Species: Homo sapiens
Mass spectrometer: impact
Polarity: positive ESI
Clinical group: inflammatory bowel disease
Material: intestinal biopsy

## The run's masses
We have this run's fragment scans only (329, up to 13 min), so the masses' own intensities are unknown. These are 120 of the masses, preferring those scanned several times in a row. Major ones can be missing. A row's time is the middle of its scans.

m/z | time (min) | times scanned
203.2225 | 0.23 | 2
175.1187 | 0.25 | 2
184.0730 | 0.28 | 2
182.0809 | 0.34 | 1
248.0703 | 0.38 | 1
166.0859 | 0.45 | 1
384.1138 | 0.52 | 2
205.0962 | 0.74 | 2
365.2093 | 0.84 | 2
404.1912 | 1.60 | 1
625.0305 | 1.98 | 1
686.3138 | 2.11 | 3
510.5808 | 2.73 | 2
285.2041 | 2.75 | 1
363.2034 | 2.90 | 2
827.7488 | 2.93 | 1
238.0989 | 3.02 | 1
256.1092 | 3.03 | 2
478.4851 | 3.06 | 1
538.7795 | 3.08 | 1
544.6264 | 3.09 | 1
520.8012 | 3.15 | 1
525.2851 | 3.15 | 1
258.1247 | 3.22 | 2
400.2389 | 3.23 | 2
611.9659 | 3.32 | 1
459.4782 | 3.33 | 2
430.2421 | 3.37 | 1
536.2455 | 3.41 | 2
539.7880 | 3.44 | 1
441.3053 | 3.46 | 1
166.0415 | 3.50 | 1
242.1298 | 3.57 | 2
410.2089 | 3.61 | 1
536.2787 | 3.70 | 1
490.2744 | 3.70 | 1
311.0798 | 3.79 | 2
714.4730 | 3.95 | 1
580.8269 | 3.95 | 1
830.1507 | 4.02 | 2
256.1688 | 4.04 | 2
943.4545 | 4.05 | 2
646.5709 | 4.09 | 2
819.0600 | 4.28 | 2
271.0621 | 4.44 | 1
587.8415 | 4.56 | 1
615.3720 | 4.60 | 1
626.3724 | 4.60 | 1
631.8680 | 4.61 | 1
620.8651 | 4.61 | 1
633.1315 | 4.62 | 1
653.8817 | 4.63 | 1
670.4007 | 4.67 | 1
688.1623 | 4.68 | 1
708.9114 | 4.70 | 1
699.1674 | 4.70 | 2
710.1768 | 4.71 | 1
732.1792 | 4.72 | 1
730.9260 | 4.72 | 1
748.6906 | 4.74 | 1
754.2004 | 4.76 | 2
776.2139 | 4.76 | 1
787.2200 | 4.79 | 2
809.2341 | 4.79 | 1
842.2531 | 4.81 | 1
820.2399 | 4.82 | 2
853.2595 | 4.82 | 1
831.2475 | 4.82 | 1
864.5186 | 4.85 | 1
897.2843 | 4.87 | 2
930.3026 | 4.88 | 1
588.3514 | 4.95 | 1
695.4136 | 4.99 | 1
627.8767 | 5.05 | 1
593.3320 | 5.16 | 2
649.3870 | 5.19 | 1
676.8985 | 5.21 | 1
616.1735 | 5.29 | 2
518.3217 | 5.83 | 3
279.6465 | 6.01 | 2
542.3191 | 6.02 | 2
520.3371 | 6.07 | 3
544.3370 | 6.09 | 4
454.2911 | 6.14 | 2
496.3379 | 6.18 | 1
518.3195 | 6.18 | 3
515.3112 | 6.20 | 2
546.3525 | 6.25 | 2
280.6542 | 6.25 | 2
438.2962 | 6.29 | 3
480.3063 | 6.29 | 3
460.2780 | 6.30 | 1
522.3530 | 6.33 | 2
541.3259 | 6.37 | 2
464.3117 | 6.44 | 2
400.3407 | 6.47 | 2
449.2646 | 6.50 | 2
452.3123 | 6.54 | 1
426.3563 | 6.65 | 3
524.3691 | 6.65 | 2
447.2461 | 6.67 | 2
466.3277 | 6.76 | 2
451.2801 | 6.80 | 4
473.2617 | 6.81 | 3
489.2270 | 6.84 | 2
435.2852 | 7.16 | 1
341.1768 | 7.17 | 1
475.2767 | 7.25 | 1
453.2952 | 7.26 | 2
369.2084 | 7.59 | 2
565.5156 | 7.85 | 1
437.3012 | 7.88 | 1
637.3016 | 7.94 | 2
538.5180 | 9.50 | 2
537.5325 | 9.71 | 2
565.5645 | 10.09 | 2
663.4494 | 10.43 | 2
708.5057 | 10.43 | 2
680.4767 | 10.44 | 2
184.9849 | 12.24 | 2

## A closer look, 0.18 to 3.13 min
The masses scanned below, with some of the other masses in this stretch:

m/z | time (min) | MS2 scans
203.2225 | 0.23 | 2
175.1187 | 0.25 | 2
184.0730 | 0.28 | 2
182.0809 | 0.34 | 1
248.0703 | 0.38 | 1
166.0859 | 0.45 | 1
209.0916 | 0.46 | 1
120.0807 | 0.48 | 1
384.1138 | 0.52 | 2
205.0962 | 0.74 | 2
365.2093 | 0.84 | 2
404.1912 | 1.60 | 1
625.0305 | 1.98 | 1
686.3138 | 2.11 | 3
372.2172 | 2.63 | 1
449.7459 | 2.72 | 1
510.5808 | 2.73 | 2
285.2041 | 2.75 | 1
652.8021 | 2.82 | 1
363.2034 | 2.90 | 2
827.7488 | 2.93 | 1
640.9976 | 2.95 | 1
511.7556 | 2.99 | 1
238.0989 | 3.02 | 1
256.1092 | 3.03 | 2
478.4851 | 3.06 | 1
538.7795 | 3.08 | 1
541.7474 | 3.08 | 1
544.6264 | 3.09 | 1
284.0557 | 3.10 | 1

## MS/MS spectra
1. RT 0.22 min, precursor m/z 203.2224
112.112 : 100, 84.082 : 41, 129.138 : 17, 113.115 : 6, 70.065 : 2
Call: Ion formula probably C10H27N4+. The call may need more than this one scan. Much of the strong signal is not assigned to this ion.

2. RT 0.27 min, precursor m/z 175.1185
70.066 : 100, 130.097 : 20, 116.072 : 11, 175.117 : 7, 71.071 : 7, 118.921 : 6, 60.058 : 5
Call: Ion formula probably C6H15N4O2+. The call may need more than this one scan.

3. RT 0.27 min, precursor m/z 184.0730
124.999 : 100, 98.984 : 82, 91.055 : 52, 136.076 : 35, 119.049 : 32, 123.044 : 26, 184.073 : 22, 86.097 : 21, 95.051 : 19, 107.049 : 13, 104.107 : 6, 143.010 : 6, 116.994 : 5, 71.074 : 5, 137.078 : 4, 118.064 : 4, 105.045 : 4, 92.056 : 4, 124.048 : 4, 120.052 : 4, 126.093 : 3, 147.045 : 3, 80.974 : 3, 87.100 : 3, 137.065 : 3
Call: [M]+ of C5H15NO4P, probably Phosphocholine, C[N+](C)(C)CCOP(=O)([O-])O.
Candidates for C5H14NO4P [M]+, with the chance of each:
Phosphocholine, C[N+](C)(C)CCOP(=O)([O-])O, p=89%
not listed, p=11%
Fragment ions:
m/z 184.073 precursor
m/z 124.999 C2H6O4P+
m/z 104.107 C5H14NO+ choline
m/z 98.984 H4O4P+
m/z 86.097 C5H12N+

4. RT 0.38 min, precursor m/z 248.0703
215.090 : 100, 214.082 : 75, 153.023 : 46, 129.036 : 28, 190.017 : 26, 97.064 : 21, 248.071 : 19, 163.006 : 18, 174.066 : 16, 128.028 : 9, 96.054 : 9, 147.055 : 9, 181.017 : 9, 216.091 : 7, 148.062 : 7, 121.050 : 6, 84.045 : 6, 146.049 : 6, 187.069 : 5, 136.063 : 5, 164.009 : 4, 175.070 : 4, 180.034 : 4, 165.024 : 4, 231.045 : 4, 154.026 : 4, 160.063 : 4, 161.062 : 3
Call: C9H10N7S+; most likely C9H9N7S as [M+H]+. No structure assigned.
Candidates for C9H9N7S [M+H]+, with the chance of each:
1-methyl-3-(7H-purin-6-ylsulfanyl)pyrazol-4-amine, Cn1cc(N)c(Sc2ncnc3nc[nH]c23)n1, p=21%
2-methyl-4-(7H-purin-6-ylsulfanyl)-1H-imidazol-5-amine, Cc1nc(Sc2ncnc3nc[nH]c23)c(N)[nH]1, p=16%
Cn1cnc(N)c1Sc1ncnc2nc[nH]c12 (in silico), p=3%
not listed, p=60%
Fragment ions:
m/z 248.071 precursor
m/z 215.090 C9H9N7+•
m/z 214.082 C9H8N7+
m/z 190.017 C7H4N5S+
m/z 180.034 C6H6N5S+
m/z 153.023 C5H5N4S+
m/z 148.062 C6H6N5+
m/z 128.028 C4H6N3S+
m/z 121.050 C5H5N4+
m/z 96.054 C4H6N3+

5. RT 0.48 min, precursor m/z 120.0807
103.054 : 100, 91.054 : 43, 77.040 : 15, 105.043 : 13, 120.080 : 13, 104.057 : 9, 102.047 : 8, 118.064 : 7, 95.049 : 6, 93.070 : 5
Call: Composition C8H10N+; not identified further. Possibly formed in the source.
Fragment ions:
m/z 120.080 precursor
m/z 103.054 C8H7+
m/z 93.070 C7H9+
m/z 91.054 C7H7+

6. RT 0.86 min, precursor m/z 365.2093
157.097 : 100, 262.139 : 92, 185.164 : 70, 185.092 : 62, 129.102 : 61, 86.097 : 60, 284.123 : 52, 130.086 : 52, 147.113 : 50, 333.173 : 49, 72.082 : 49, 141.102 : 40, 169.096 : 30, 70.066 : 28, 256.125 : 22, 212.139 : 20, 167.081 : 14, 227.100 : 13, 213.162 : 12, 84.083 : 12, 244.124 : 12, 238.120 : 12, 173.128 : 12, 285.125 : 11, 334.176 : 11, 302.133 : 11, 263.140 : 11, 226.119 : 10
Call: Fragments with one fitting formula: 173.128 C8H17N2O2+, 157.097 C7H13N2O2+, 147.113 C6H15N2O2+, 130.086 C6H12NO2+, 129.102 C6H13N2O+, 86.097 C5H12N+. Formula: undetermined. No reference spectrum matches.

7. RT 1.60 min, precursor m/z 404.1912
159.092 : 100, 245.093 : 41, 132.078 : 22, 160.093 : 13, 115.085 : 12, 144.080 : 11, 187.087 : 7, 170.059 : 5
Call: C19H26N5O5+; most likely C19H25N5O5 as [M+H]+. No structure assigned. Likely class: Polypeptides.
Candidates for C19H25N5O5 [M+H]+, with the chance of each:
CC(N)C(=O)NC(C)C(=O)NC(Cc1c[nH]c2ccccc12)C(=O)NCC(=O)O (in silico), p=22%
not listed, p=78%
Fragment ions:
m/z 187.087 C11H11N2O+
m/z 170.059 C11H8NO+
m/z 159.092 C10H11N2+
m/z 144.080 C10H10N+

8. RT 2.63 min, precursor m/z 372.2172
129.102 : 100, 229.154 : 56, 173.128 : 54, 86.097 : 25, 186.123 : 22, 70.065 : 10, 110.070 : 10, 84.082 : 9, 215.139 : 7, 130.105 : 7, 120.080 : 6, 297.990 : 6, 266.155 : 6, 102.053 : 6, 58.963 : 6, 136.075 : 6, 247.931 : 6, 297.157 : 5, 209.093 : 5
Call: Fragments with one fitting formula: 129.102 C6H13N2O+, 120.080 C8H10N+, 110.070 C5H8N3+, 70.065 C4H8N+. Formula: undetermined. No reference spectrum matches.

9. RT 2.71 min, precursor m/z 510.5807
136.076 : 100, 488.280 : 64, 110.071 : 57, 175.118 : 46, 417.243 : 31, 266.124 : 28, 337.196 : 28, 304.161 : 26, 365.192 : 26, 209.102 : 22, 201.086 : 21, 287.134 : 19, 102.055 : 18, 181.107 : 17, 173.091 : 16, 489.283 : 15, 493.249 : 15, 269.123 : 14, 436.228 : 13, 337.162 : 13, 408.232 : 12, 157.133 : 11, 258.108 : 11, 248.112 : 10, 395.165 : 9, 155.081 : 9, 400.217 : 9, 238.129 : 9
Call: Fragments with one fitting formula: 173.091 C7H13N2O3+, 157.133 C8H17N2O+, 155.081 C7H11N2O2+, 136.076 C8H10NO+, 110.071 C5H8N3+, 102.055 C4H8NO2+. Formula: undetermined. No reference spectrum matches.

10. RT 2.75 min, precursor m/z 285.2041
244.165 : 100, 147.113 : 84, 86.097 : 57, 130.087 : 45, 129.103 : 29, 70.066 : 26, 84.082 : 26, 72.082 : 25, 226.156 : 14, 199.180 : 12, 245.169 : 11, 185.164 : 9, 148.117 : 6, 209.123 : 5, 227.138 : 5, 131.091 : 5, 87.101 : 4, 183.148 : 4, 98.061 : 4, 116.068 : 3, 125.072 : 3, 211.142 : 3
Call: Fragments with one fitting formula: 86.097 C5H12N+. Formula: undetermined. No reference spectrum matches.

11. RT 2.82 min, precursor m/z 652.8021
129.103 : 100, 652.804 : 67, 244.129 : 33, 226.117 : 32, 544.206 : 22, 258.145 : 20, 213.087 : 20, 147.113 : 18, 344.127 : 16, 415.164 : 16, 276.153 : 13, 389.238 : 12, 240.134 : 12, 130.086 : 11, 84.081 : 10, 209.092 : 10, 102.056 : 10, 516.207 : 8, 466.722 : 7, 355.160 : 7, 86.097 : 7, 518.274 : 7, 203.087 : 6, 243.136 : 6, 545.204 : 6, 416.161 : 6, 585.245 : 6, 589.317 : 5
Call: Fragments with one fitting formula: 147.113 C6H15N2O2+, 130.086 C6H12NO2+, 129.103 C6H13N2O+, 86.097 C5H12N+. Formula: undetermined. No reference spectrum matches.

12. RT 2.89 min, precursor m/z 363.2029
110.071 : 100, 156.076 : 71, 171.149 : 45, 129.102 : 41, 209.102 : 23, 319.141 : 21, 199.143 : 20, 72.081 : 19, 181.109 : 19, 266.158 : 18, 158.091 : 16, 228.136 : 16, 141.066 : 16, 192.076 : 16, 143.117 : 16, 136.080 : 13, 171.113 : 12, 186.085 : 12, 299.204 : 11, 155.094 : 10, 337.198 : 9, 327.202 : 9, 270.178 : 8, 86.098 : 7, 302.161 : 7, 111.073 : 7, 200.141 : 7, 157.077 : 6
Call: Fragments with one fitting formula: 171.149 C9H19N2O+, 171.113 C8H15N2O2+, 156.076 C6H10N3O2+, 141.066 C6H9N2O2+, 72.081 C4H10N+. Formula: undetermined. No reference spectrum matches.

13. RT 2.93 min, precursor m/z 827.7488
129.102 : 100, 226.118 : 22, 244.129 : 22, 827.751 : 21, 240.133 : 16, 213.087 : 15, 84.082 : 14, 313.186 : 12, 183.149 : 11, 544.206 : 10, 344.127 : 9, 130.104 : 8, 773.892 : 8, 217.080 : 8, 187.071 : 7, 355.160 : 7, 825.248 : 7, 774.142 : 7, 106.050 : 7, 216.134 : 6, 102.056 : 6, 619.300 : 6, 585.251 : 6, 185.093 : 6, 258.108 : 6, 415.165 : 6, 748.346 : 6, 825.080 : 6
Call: Fragments with one fitting formula: 129.102 C6H13N2O+, 106.050 C3H8NO3+. Formula: undetermined. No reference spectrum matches.

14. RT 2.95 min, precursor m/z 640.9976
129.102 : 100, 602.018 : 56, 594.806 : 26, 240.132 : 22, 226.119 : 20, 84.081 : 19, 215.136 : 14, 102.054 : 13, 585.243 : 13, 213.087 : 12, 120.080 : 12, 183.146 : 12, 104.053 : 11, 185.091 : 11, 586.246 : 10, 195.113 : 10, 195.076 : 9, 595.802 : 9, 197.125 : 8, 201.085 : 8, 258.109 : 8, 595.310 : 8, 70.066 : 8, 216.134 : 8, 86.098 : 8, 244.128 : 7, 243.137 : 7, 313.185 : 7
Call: Fragments with one fitting formula: 129.102 C6H13N2O+, 120.080 C8H10N+, 102.054 C4H8NO2+, 70.066 C4H8N+. Formula: undetermined. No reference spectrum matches.

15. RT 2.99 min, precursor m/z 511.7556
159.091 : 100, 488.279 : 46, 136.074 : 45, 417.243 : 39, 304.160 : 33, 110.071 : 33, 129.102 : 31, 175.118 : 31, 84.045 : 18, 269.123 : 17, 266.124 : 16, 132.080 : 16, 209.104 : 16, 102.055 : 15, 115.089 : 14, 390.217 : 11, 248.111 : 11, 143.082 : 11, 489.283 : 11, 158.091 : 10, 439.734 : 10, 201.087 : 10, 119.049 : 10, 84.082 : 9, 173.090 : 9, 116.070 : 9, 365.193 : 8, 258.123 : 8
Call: Fragments with one fitting formula: 159.091 C10H11N2+, 132.080 C9H10N+, 129.102 C6H13N2O+, 116.070 C5H10NO2+, 102.055 C4H8NO2+, 84.045 C4H6NO+. Formula: undetermined. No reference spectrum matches.

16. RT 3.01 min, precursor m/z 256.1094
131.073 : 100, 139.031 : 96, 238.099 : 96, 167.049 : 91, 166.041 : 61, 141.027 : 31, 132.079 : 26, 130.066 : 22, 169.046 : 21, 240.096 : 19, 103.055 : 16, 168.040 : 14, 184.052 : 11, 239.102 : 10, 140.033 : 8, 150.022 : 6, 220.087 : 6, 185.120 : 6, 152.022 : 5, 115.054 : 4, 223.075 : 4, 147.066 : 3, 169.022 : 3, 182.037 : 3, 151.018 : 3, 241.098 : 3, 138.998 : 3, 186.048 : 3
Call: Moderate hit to Radafaxine, CC1NC(C)(C)COC1(O)c1cccc(Cl)c1; C13H18ClNO2 as [M+H]+. The formula is firmer than the structure.
Fragment ions:
m/z 238.099 C13H17ClNO+
m/z 184.052 C9H11ClNO+
m/z 182.037 C9H9ClNO+
m/z 167.049 C9H10ClN+•
m/z 166.041 C9H9ClN+
m/z 139.031 C8H8Cl+
m/z 131.073 C9H9N+•
m/z 130.066 C9H8N+
m/z 115.054 C9H7+
m/z 103.055 C8H7+

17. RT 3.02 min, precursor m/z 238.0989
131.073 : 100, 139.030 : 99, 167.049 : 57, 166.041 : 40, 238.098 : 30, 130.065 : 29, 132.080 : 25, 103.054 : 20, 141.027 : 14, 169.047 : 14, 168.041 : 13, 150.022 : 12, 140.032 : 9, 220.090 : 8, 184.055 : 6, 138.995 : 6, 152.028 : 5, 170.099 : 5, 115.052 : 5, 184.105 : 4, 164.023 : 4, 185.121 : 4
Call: Appears at about the same time as scan 16, and together they fit one molecule, C13H18ClNO2, as [M+H]+ there and [M+H-H2O]+ here. So this ion is probably C13H17ClNO+.
Fragment ions:
m/z 238.098 precursor
m/z 167.049 C9H10ClN+•
m/z 166.041 C9H9ClN+
m/z 150.022 C9H7Cl+•
m/z 139.030 C8H8Cl+
m/z 138.995 C7H4ClO+
m/z 132.080 C9H10N+
m/z 131.073 C9H9N+•
m/z 130.065 C9H8N+
m/z 103.054 C8H7+

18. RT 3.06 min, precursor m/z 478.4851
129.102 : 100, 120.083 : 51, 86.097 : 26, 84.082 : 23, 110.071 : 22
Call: Fragments with one fitting formula: 129.102 C6H13N2O+, 110.071 C5H8N3+, 86.097 C5H12N+. Formula: undetermined. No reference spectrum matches.

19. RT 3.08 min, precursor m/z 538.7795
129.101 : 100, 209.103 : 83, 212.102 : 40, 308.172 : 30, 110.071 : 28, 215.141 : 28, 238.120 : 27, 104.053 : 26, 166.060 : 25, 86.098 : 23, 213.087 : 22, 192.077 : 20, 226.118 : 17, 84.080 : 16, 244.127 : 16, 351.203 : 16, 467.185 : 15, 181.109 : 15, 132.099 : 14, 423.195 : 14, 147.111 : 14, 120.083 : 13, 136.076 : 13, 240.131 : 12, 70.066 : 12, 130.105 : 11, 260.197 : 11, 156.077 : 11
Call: Fragments with one fitting formula: 136.076 C8H10NO+, 84.080 C5H10N+. Formula: undetermined. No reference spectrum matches.

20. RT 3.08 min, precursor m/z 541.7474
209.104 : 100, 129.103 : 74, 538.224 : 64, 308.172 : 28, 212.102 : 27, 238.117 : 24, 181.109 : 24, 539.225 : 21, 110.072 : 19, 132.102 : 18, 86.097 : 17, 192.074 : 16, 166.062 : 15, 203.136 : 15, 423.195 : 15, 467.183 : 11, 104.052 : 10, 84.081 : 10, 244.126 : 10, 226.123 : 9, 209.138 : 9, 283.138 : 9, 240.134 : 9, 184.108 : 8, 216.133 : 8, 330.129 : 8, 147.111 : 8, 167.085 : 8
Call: Fragments with one fitting formula: 132.102 C6H14NO2+, 84.081 C5H10N+. Formula: undetermined. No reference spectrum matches.

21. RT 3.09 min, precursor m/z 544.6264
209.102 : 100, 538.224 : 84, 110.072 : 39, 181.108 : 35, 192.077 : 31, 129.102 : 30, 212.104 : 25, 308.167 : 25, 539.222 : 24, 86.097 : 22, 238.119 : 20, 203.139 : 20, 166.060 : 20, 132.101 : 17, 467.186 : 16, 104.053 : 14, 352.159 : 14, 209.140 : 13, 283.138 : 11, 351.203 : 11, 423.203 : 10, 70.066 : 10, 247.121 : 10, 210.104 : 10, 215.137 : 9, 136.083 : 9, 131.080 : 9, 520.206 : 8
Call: Fragments with one fitting formula: 129.102 C6H13N2O+, 86.097 C5H12N+. Formula: undetermined. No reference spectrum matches.

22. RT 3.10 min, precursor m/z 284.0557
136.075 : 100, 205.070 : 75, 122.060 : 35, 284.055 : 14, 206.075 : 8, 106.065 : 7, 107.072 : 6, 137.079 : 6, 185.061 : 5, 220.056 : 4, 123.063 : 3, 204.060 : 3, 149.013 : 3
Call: [M+H]+ of C10H12F3NO3S; best candidate, uncertain: Cc1c(OCC(F)(F)F)ccnc1CS(C)(=O)=O. Likely class: Pyridines and derivatives.
Candidates for C10H12F3NO3S [M+H]+, with the chance of each:
Cc1c(OCC(F)(F)F)ccnc1CS(C)(=O)=O, p=55%
Cc1c(OCC(F)(F)F)ccnc1CS(=O)CO, p=8%
not listed, p=37%
Fragment ions:
m/z 284.055 precursor
m/z 205.070 C9H10F3NO+•
m/z 185.061 C9H10FO3+
m/z 136.075 C8H10NO+
m/z 122.060 C7H8NO+

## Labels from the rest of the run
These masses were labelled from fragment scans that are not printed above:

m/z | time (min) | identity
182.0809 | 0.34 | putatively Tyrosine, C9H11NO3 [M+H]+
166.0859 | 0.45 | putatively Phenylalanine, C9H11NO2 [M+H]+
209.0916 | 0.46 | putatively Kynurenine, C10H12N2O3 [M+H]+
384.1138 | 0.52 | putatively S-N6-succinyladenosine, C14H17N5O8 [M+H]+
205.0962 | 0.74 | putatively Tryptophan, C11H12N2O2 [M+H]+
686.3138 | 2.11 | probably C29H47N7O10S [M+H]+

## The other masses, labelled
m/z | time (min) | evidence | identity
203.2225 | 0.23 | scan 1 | tentatively C10H27N4+ (the spectrum may be mixed)
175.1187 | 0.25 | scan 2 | tentatively C6H15N4O2+
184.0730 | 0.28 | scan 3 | likely Phosphocholine, C5H15NO4P [M]+
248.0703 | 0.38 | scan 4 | probably C9H9N7S [M+H]+
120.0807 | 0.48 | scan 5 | C8H10N+
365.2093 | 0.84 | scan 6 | unknown
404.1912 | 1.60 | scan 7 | probably C19H25N5O5 [M+H]+
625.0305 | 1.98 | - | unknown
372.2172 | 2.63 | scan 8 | unknown
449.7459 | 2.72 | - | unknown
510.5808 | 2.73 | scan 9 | unknown
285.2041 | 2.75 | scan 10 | unknown
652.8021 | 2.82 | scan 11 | unknown
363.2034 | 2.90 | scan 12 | unknown
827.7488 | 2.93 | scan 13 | unknown
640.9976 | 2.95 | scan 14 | unknown
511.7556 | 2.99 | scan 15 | unknown
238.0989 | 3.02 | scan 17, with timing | probably [M+H-H2O]+ of the molecule that gives 256.1092 (tentatively Radafaxine or an isomer)
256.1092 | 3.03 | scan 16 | tentatively Radafaxine or an isomer, C13H18ClNO2 [M+H]+
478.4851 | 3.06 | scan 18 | unknown
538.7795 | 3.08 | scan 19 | unknown
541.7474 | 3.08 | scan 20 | unknown
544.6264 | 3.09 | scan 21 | unknown
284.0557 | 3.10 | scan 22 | tentatively Cc1c(OCC(F)(F)F)ccnc1CS(C)(=O)=O, C10H12F3NO3S [M+H]+

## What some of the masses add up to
- At 3.03 min, 2 masses probably come from one molecule, tentatively Radafaxine or an isomer (C13H18ClNO2): 256.1092 [M+H]+ and 238.0989 [M+H-H2O]+.